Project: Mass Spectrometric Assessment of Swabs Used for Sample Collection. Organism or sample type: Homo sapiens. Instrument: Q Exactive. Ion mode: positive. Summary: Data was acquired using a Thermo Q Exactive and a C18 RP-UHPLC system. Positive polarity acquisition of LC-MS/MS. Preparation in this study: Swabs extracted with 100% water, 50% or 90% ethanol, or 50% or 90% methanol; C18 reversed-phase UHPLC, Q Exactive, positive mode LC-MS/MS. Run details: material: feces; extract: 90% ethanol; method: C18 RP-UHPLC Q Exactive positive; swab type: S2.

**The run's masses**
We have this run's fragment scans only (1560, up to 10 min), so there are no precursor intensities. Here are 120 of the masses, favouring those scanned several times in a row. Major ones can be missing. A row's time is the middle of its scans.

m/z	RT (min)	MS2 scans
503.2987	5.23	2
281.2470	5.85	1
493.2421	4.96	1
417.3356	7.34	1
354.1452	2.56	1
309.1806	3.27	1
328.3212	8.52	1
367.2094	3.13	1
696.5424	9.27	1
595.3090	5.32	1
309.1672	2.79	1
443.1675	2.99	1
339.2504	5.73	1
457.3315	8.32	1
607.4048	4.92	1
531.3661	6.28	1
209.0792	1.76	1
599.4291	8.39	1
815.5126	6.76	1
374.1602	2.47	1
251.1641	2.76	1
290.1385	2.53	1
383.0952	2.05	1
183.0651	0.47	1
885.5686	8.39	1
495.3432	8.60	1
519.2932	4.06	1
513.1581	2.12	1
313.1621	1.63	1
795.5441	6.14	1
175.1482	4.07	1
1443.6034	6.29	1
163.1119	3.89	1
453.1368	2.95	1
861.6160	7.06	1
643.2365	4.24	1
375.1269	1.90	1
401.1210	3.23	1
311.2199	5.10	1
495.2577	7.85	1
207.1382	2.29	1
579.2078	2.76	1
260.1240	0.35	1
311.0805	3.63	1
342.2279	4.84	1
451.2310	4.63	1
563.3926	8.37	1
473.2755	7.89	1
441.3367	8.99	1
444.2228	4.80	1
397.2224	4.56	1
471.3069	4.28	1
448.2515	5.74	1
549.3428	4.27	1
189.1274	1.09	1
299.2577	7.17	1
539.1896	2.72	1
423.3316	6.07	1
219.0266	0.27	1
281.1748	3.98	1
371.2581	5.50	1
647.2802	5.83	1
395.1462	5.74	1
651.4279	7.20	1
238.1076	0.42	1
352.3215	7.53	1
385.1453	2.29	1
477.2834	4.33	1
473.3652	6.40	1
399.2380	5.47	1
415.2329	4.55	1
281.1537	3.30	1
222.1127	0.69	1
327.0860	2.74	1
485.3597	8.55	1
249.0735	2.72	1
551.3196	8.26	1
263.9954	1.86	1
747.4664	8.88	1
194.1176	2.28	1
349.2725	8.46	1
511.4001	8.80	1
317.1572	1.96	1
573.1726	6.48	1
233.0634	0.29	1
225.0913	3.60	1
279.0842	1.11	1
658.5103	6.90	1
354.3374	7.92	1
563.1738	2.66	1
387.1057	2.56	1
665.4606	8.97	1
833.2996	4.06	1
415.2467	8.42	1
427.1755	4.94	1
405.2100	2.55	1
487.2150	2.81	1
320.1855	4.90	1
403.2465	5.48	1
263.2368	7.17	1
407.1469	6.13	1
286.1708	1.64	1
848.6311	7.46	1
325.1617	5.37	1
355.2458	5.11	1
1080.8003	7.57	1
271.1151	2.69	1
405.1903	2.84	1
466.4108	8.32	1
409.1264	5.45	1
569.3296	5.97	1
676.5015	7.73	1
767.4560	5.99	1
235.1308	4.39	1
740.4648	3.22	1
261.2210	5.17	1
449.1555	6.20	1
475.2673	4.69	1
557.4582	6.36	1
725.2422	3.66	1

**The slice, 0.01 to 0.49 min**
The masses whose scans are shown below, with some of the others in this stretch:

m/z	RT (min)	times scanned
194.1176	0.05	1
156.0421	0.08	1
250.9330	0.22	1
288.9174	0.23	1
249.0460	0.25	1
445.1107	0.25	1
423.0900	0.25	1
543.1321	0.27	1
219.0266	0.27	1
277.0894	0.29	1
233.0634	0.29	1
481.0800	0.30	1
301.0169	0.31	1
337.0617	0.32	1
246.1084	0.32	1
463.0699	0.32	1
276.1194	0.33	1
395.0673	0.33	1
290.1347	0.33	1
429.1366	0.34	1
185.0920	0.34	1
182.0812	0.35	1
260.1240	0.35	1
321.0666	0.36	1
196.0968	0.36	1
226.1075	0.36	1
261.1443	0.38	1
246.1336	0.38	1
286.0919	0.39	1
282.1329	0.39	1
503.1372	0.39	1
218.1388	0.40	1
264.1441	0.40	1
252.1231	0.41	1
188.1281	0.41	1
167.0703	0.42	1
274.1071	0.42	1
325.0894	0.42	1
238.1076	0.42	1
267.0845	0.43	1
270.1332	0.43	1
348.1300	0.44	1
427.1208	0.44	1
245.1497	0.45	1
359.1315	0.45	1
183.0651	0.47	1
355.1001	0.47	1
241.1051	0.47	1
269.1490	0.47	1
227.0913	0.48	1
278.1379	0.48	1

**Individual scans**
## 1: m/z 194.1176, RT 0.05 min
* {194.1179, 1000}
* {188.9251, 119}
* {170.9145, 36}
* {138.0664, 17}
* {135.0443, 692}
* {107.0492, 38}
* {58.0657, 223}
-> Tentatively (4-carboxyphenyl)methyl-trimethylazanium, C[N+](C)(C)Cc1ccc(C(=O)O)cc1 or a related isomer (C11H16NO2, [M]+).
Ranked candidates for C11H16NO2 [M]+:
(4-carboxyphenyl)methyl-trimethylazanium, C[N+](C)(C)Cc1ccc(C(=O)O)cc1: 0.39
(3-carboxyphenyl)methyl-trimethylazanium, C[N+](C)(C)Cc1cccc(C(=O)O)c1: 0.03
not listed: 0.58
Peaks:
m/z 58.0657 C3H8N+ loss of C8H8O2
m/z 107.0492 C7H7O+ loss of C4H9NO
m/z 135.0443 C8H7O2+ loss of C3H9N
m/z 194.1179 precursor

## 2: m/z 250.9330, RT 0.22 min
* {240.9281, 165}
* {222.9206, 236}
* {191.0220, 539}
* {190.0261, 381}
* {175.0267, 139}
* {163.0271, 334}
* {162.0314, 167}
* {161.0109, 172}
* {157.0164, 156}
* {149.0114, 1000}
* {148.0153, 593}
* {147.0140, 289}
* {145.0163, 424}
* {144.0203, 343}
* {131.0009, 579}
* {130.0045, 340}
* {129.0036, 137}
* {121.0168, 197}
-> Likely inorganic or metal-containing ion. A better scan would help confirm this.

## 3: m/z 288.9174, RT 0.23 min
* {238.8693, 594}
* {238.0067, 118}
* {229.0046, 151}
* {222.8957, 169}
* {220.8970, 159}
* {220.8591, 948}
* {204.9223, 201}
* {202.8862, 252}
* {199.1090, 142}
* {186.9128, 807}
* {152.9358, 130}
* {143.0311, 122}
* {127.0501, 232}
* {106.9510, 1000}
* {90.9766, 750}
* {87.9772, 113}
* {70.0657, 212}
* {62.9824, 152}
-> Likely inorganic or metal-containing ion.

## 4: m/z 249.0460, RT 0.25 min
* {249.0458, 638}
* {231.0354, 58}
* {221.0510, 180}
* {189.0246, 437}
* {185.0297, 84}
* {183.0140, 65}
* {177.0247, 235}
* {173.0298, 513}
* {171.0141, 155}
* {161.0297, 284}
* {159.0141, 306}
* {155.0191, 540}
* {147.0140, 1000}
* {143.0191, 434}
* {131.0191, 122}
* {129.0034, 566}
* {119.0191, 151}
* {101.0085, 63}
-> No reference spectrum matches. Formula: undetermined. Mass differences fit CO to 221.0510, C2H4O2 to 189.0246.

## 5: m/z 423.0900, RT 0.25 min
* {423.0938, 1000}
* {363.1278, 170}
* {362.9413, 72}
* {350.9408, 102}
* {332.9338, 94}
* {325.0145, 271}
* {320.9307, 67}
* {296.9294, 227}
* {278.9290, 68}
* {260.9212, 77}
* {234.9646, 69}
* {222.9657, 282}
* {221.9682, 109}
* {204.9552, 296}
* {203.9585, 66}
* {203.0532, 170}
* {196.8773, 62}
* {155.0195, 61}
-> Likely inorganic or metal-containing ion.

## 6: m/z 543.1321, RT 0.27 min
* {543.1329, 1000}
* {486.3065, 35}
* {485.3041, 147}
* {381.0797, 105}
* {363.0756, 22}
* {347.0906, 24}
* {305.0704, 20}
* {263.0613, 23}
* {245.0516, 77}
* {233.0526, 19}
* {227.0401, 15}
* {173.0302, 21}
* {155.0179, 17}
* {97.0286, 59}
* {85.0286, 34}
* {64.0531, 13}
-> Ion formula probably C21H28NaO15+.
Peaks:
m/z 85.0286 C4H5O2+
m/z 97.0286 C5H5O2+
m/z 227.0401 C6H11O9+
m/z 245.0516 C6H13O10+
m/z 263.0613 C6H15O11+
m/z 381.0797 C15H18NaO10+ loss of C6H10O5
m/z 543.1329 precursor

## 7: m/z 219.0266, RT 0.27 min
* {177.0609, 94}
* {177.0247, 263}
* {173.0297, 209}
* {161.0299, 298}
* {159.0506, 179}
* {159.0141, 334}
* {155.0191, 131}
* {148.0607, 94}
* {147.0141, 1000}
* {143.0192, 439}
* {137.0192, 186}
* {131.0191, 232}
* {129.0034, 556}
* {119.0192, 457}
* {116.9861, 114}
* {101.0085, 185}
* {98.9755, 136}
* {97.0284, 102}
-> Ion formula probably C9H8NaO5+. This ion alone may not settle the call. Much of the strong signal is not assigned to this ion.

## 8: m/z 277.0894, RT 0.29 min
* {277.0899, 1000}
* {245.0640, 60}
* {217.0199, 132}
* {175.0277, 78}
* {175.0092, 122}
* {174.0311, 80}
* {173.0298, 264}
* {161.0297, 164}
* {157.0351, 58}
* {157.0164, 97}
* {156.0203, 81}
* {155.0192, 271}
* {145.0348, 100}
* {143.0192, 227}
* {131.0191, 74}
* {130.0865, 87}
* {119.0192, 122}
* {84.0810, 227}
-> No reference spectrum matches. Formula: undetermined. Mass differences fit CH4O to 245.0640. Low-mass fragments fit 130.0865 C6H12NO2+, 84.0810 C5H10N+.

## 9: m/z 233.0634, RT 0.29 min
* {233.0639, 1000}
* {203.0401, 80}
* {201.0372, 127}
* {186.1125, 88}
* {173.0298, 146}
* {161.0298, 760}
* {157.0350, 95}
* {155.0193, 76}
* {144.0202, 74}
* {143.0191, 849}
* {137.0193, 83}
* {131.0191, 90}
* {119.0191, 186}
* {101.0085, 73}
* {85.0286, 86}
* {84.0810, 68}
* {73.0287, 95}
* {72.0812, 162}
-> C7H14NaO7+; most likely C7H14O7 as [M+Na]+. No structure assigned.

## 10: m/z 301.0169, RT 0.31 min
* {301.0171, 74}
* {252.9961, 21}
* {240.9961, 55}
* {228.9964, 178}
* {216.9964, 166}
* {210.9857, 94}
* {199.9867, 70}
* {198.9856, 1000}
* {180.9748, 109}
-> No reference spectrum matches. Ranked ion formulas (unconfirmed): C9H10NaO10+, score 0.15.

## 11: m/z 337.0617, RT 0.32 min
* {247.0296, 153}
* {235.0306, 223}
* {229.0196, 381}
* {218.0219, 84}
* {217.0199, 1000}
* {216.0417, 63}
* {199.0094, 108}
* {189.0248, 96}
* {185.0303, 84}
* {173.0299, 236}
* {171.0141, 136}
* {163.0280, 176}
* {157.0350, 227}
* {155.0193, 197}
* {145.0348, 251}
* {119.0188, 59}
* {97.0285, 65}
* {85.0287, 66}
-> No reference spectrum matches. Formula: undetermined. Low-mass fragments fit 97.0285 C5H5O2+, 85.0287 C4H5O2+.

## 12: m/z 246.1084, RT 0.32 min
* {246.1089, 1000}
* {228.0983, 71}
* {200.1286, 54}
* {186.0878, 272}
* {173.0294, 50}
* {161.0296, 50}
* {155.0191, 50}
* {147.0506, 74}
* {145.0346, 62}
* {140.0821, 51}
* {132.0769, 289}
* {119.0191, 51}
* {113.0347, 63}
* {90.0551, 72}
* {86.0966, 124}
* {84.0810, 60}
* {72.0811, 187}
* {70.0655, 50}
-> C9H16N3O5+; most likely C9H15N3O5 as [M+H]+. No structure assigned.
Peaks:
m/z 70.0655 C4H8N+ loss of C5H8N2O5
m/z 72.0811 C4H10N+ loss of C5H6N2O5
m/z 84.0810 C5H10N+ loss of C4H6N2O5
m/z 86.0966 C5H12N+ loss of C4H4N2O5
m/z 90.0551 C3H8NO2+ loss of C6H8N2O3
m/z 113.0347 C4H5N2O2+ loss of C5H11NO3
m/z 132.0769 C4H10N3O2+ loss of C5H6O3
m/z 140.0821 C6H10N3O+ loss of C3H6O4
m/z 186.0878 C7H12N3O3+ loss of C2H4O2
m/z 228.0983 C9H14N3O4+ loss of H2O
m/z 246.1089 precursor

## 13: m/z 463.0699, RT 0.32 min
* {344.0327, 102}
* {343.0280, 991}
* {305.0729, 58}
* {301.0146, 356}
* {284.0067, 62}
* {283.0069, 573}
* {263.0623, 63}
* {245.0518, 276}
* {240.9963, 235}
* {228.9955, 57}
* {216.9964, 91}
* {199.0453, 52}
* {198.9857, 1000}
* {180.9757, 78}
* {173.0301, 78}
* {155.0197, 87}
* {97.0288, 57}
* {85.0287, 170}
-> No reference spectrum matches. Formula: undetermined. Mass differences fit C6H12O6 to 283.0069. Low-mass fragments fit 97.0288 C5H5O2+, 85.0287 C4H5O2+.

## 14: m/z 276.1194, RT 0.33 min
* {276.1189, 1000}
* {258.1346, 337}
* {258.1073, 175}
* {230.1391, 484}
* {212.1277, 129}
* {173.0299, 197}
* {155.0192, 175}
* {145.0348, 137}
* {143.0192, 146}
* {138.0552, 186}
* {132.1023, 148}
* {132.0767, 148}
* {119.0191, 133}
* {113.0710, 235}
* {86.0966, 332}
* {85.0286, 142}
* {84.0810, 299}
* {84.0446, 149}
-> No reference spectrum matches. Formula: undetermined. Low-mass fragments fit 138.0552 C7H8NO2+, 132.1023 C6H14NO2+, 113.0710 C5H9N2O+, 86.0966 C5H12N+, 85.0286 C4H5O2+, 84.0810 C5H10N+, 84.0446 C4H6NO+.

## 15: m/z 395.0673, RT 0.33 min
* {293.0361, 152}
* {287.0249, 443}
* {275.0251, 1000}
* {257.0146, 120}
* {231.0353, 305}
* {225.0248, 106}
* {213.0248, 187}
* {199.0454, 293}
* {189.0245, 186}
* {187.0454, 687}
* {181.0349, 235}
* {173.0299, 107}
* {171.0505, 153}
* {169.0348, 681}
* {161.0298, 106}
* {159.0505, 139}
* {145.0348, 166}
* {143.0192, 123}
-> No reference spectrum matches. Ranked ion formulas (unconfirmed): C18H16N2NaO5S+, score 0.23.

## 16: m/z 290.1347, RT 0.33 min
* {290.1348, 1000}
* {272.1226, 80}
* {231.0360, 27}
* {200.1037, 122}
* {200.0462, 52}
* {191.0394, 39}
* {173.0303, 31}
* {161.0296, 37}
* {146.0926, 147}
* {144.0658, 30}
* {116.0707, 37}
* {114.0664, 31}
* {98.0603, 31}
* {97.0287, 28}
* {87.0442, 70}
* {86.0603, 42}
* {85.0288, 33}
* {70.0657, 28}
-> Ion formula probably C11H20N3O6+.
Peaks:
m/z 70.0657 C4H8N+
m/z 85.0288 C4H5O2+
m/z 86.0603 C4H8NO+
m/z 87.0442 C4H7O2+
m/z 97.0287 C5H5O2+ loss of C6H15N3O4
m/z 98.0603 C5H8NO+ loss of C6H12N2O5
m/z 114.0664 C4H8N3O+ loss of C7H12O5
m/z 116.0707 C5H10NO2+ loss of C6H10N2O4
m/z 144.0658 C6H10NO3+ loss of C5H10N2O3
m/z 146.0926 C5H12N3O2+ loss of C6H8O4
m/z 200.1037 C8H14N3O3+ loss of C3H6O3
m/z 290.1348 precursor

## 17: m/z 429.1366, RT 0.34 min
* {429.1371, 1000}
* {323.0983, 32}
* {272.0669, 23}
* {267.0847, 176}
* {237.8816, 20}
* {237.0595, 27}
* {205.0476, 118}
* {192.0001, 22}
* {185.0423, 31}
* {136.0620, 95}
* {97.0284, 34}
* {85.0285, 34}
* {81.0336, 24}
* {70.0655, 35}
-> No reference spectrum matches. Ranked ion formulas (unconfirmed): C15H21N6O9+, score 0.29. Mass differences fit C6H10O5 to 267.0847. Low-mass fragments fit 136.0620 C5H6N5+, 85.0285 C4H5O2+, 81.0336 C5H5O+, 70.0655 C4H8N+.

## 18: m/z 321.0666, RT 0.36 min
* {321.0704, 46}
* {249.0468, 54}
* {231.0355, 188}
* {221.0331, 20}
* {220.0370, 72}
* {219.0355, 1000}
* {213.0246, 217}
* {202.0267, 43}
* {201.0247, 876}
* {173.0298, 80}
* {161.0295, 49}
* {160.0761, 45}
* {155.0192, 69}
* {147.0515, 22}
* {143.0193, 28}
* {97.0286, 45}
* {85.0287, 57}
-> Likely metal adduct ion.

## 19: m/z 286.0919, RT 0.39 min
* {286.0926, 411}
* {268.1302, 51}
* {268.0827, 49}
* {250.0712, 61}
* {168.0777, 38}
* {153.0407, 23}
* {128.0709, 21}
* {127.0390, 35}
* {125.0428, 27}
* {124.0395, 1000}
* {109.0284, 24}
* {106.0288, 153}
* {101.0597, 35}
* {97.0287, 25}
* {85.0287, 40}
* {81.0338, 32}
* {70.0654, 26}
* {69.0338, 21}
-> Ion formula C12H16NO7+; adduct and structure open.
Peaks:
m/z 106.0288 C6H4NO+ loss of C6H12O6
m/z 124.0395 C6H6NO2+ loss of C6H10O5
m/z 250.0712 C12H12NO5+ loss of 2 H2O
m/z 268.0827 C12H14NO6+ loss of H2O
m/z 286.0926 precursor

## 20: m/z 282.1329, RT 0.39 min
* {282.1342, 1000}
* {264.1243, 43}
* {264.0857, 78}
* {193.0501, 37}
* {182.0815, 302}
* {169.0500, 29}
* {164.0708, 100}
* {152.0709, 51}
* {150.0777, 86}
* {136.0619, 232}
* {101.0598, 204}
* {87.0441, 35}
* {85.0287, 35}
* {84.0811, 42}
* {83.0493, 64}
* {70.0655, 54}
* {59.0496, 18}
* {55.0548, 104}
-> Ion formula probably C14H20NO5+. This ion alone may not settle the call.
Peaks:
m/z 55.0548 C4H7+
m/z 59.0496 C3H7O+
m/z 70.0655 C4H8N+
m/z 83.0493 C5H7O+ loss of C9H13NO4
m/z 84.0811 C5H10N+ loss of C9H10O5
m/z 85.0287 C4H5O2+ loss of C10H15NO3
m/z 87.0441 C4H7O2+ loss of C10H13NO3
m/z 101.0598 C5H9O2+ loss of C9H11NO3
m/z 152.0709 C8H10NO2+ loss of C6H10O3
m/z 164.0708 C9H10NO2+ loss of C5H10O3
m/z 169.0500 C8H9O4+ loss of C6H11NO
m/z 182.0815 C9H12NO3+ loss of C5H8O2
m/z 193.0501 C10H9O4+ loss of C4H11NO
m/z 264.1243 C14H18NO4+ loss of H2O
m/z 282.1342 precursor

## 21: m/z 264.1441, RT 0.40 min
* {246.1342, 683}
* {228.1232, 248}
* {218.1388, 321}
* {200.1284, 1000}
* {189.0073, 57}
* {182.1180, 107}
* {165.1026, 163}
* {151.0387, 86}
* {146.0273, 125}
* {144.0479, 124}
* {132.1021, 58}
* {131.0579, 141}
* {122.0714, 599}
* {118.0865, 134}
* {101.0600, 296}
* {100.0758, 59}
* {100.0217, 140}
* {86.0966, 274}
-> C11H22NO6+; most likely C11H21NO6 as [M+H]+. No structure assigned.
Ranked candidates for C11H21NO6 [M+H]+:
CC(C)CC(NCC(=O)C(O)C(O)CO)C(=O)O: 0.13
not listed: 0.87
Peaks:
m/z 86.0966 C5H12N+ loss of C6H10O6
m/z 100.0758 C5H10NO+ loss of C6H12O5
m/z 101.0600 C5H9O2+ loss of C6H13NO4
m/z 118.0865 C5H12NO2+ loss of C6H10O4
m/z 132.1021 C6H14NO2+ loss of C5H8O4
m/z 151.0387 C8H7O3+
m/z 182.1180 C10H16NO2+
m/z 200.1284 C10H18NO3+ loss of CH2O2 + H2O
m/z 218.1388 C10H20NO4+ loss of CH2O2
m/z 228.1232 C11H18NO4+ loss of 2 H2O
m/z 246.1342 C11H20NO5+ loss of H2O

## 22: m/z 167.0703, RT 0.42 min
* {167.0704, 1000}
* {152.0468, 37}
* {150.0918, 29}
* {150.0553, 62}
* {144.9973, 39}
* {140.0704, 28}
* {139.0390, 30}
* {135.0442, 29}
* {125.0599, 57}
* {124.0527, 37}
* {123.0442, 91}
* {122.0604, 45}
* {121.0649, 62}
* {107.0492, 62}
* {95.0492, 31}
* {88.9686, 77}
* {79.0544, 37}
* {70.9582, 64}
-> C9H11O3+; most likely C9H10O3 as [M+H]+. No structure assigned.
Ranked candidates for C9H10O3 [M+H]+:
Homovanillin, COc1cc(CC=O)ccc1O: 0.06
2-methoxy-3,5-dimethylcyclohexa-2,5-diene-1,4-dione, COC1=C(C)C(=O)C(C)=CC1=O: 0.04
not listed: 0.90
Peaks:
m/z 79.0544 C6H7+ loss of C3H4O3
m/z 95.0492 C6H7O+ loss of C3H4O2
m/z 107.0492 C7H7O+ loss of C2H4O2
m/z 121.0649 C8H9O+ loss of CH2O2
m/z 123.0442 C7H7O2+ loss of C2H4O
m/z 124.0527 C7H8O2+•
m/z 125.0599 C7H9O2+ loss of C2H2O
m/z 135.0442 C8H7O2+ loss of CH4O
m/z 139.0390 C7H7O3+ loss of C2H4
m/z 152.0468 C8H8O3+•
m/z 167.0704 precursor

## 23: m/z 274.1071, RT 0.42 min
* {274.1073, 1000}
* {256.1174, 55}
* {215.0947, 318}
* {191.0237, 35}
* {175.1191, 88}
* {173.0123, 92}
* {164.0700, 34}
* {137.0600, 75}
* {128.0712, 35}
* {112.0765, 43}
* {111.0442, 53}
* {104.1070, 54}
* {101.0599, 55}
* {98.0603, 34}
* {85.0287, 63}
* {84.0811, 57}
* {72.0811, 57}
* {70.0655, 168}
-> Ion formula probably C15H16NO4+. A better scan would help confirm this.
Peaks:
m/z 70.0655 C4H8N+
m/z 72.0811 C4H10N+
m/z 84.0811 C5H10N+ loss of C10H6O4
m/z 85.0287 C4H5O2+ loss of C11H11NO2
m/z 98.0603 C5H8NO+ loss of C10H8O3
m/z 101.0599 C5H9O2+ loss of C10H7NO2
m/z 111.0442 C6H7O2+ loss of C9H9NO2
m/z 112.0765 C6H10NO+ loss of C9H6O3
m/z 128.0712 C6H10NO2+ loss of C9H6O2
m/z 137.0600 C8H9O2+ loss of C7H7NO2
m/z 164.0700 C9H10NO2+ loss of C6H6O2
m/z 215.0947 C13H13NO2+•
m/z 274.1073 precursor

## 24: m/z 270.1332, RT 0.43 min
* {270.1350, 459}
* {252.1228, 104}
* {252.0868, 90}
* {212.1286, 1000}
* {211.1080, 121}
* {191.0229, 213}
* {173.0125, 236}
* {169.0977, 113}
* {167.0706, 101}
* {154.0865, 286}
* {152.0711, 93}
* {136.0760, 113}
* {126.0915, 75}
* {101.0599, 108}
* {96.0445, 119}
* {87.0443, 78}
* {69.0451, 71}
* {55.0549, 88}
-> Ion formula C13H20NO5+; adduct and structure open. This ion alone may not settle the call.
Peaks:
m/z 55.0549 C4H7+
m/z 87.0443 C4H7O2+ loss of C9H13NO3
m/z 96.0445 C5H6NO+ loss of C8H14O4
m/z 101.0599 C5H9O2+ loss of C8H11NO3
m/z 126.0915 C7H12NO+ loss of C6H8O4
m/z 136.0760 C8H10NO+ loss of C5H10O4
m/z 152.0711 C8H10NO2+ loss of C5H10O3
m/z 154.0865 C8H12NO2+ loss of C5H8O3
m/z 167.0706 C9H11O3+ loss of C4H9NO2
m/z 212.1286 C11H18NO3+ loss of C2H2O2
m/z 252.1228 C13H18NO4+ loss of H2O
m/z 270.1350 precursor

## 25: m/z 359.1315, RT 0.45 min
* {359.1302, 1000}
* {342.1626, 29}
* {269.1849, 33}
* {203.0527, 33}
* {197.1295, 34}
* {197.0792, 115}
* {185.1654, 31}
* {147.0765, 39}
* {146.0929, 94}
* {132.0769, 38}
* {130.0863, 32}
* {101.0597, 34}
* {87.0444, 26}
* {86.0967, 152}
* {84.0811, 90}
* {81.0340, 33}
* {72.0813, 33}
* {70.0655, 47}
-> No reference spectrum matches. Formula: undetermined. Mass differences fit C6H10O5 to 197.0792. Low-mass fragments fit 147.0765 C5H11N2O3+, 87.0444 C4H7O2+, 86.0967 C5H12N+, 84.0811 C5H10N+, 81.0340 C5H5O+, 72.0813 C4H10N+, 70.0655 C4H8N+.

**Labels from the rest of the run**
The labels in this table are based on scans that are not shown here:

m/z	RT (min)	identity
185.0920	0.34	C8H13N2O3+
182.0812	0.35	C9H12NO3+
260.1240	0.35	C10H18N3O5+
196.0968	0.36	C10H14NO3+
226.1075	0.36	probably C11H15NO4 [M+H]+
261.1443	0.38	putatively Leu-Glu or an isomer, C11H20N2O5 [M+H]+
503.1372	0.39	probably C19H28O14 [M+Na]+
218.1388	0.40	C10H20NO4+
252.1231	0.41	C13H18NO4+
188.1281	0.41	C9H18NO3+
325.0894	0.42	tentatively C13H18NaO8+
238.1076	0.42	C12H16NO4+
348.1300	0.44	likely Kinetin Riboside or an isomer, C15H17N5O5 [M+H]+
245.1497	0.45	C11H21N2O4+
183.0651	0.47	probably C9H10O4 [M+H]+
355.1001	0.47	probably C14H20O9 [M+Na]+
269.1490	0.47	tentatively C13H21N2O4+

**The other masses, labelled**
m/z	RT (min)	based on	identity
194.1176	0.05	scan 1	tentatively (4-carboxyphenyl)methyl-trimethylazanium or an isomer, C11H16NO2 [M]+, usually a lab contaminant
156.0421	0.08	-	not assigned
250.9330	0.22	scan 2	probably an inorganic or metal-containing ion
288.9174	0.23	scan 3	probably an inorganic or metal-containing ion
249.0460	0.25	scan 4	not assigned
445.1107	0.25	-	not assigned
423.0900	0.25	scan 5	probably an inorganic or metal-containing ion
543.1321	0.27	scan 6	tentatively C21H28NaO15+
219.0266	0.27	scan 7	tentatively C9H8NaO5+ (the spectrum may be mixed)
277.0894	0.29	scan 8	not assigned
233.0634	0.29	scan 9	probably C7H14O7 [M+Na]+
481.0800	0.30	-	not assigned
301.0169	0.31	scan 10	not assigned
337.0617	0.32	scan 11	not assigned
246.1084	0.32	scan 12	probably C9H15N3O5 [M+H]+
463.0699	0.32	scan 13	not assigned
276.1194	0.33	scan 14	not assigned
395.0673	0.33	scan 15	not assigned
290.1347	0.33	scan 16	tentatively C11H20N3O6+
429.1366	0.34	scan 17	not assigned
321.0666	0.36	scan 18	probably a metal adduct ion
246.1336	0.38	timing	probably [M+H-H2O]+ of the molecule that gives 264.1441 (C11H21NO6)
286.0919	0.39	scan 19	C12H16NO7+
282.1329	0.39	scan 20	tentatively C14H20NO5+
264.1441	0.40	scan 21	probably C11H21NO6 [M+H]+
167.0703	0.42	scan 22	probably C9H10O3 [M+H]+
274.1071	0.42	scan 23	tentatively C15H16NO4+
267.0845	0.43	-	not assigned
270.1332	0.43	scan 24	probably C13H20NO5+
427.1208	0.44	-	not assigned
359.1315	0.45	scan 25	not assigned
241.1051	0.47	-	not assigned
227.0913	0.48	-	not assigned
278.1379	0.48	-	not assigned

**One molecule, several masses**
- At 0.40 min, 2 masses probably come from one molecule, C11H21NO6: 264.1441 [M+H]+ and 246.1336 [M+H-H2O]+.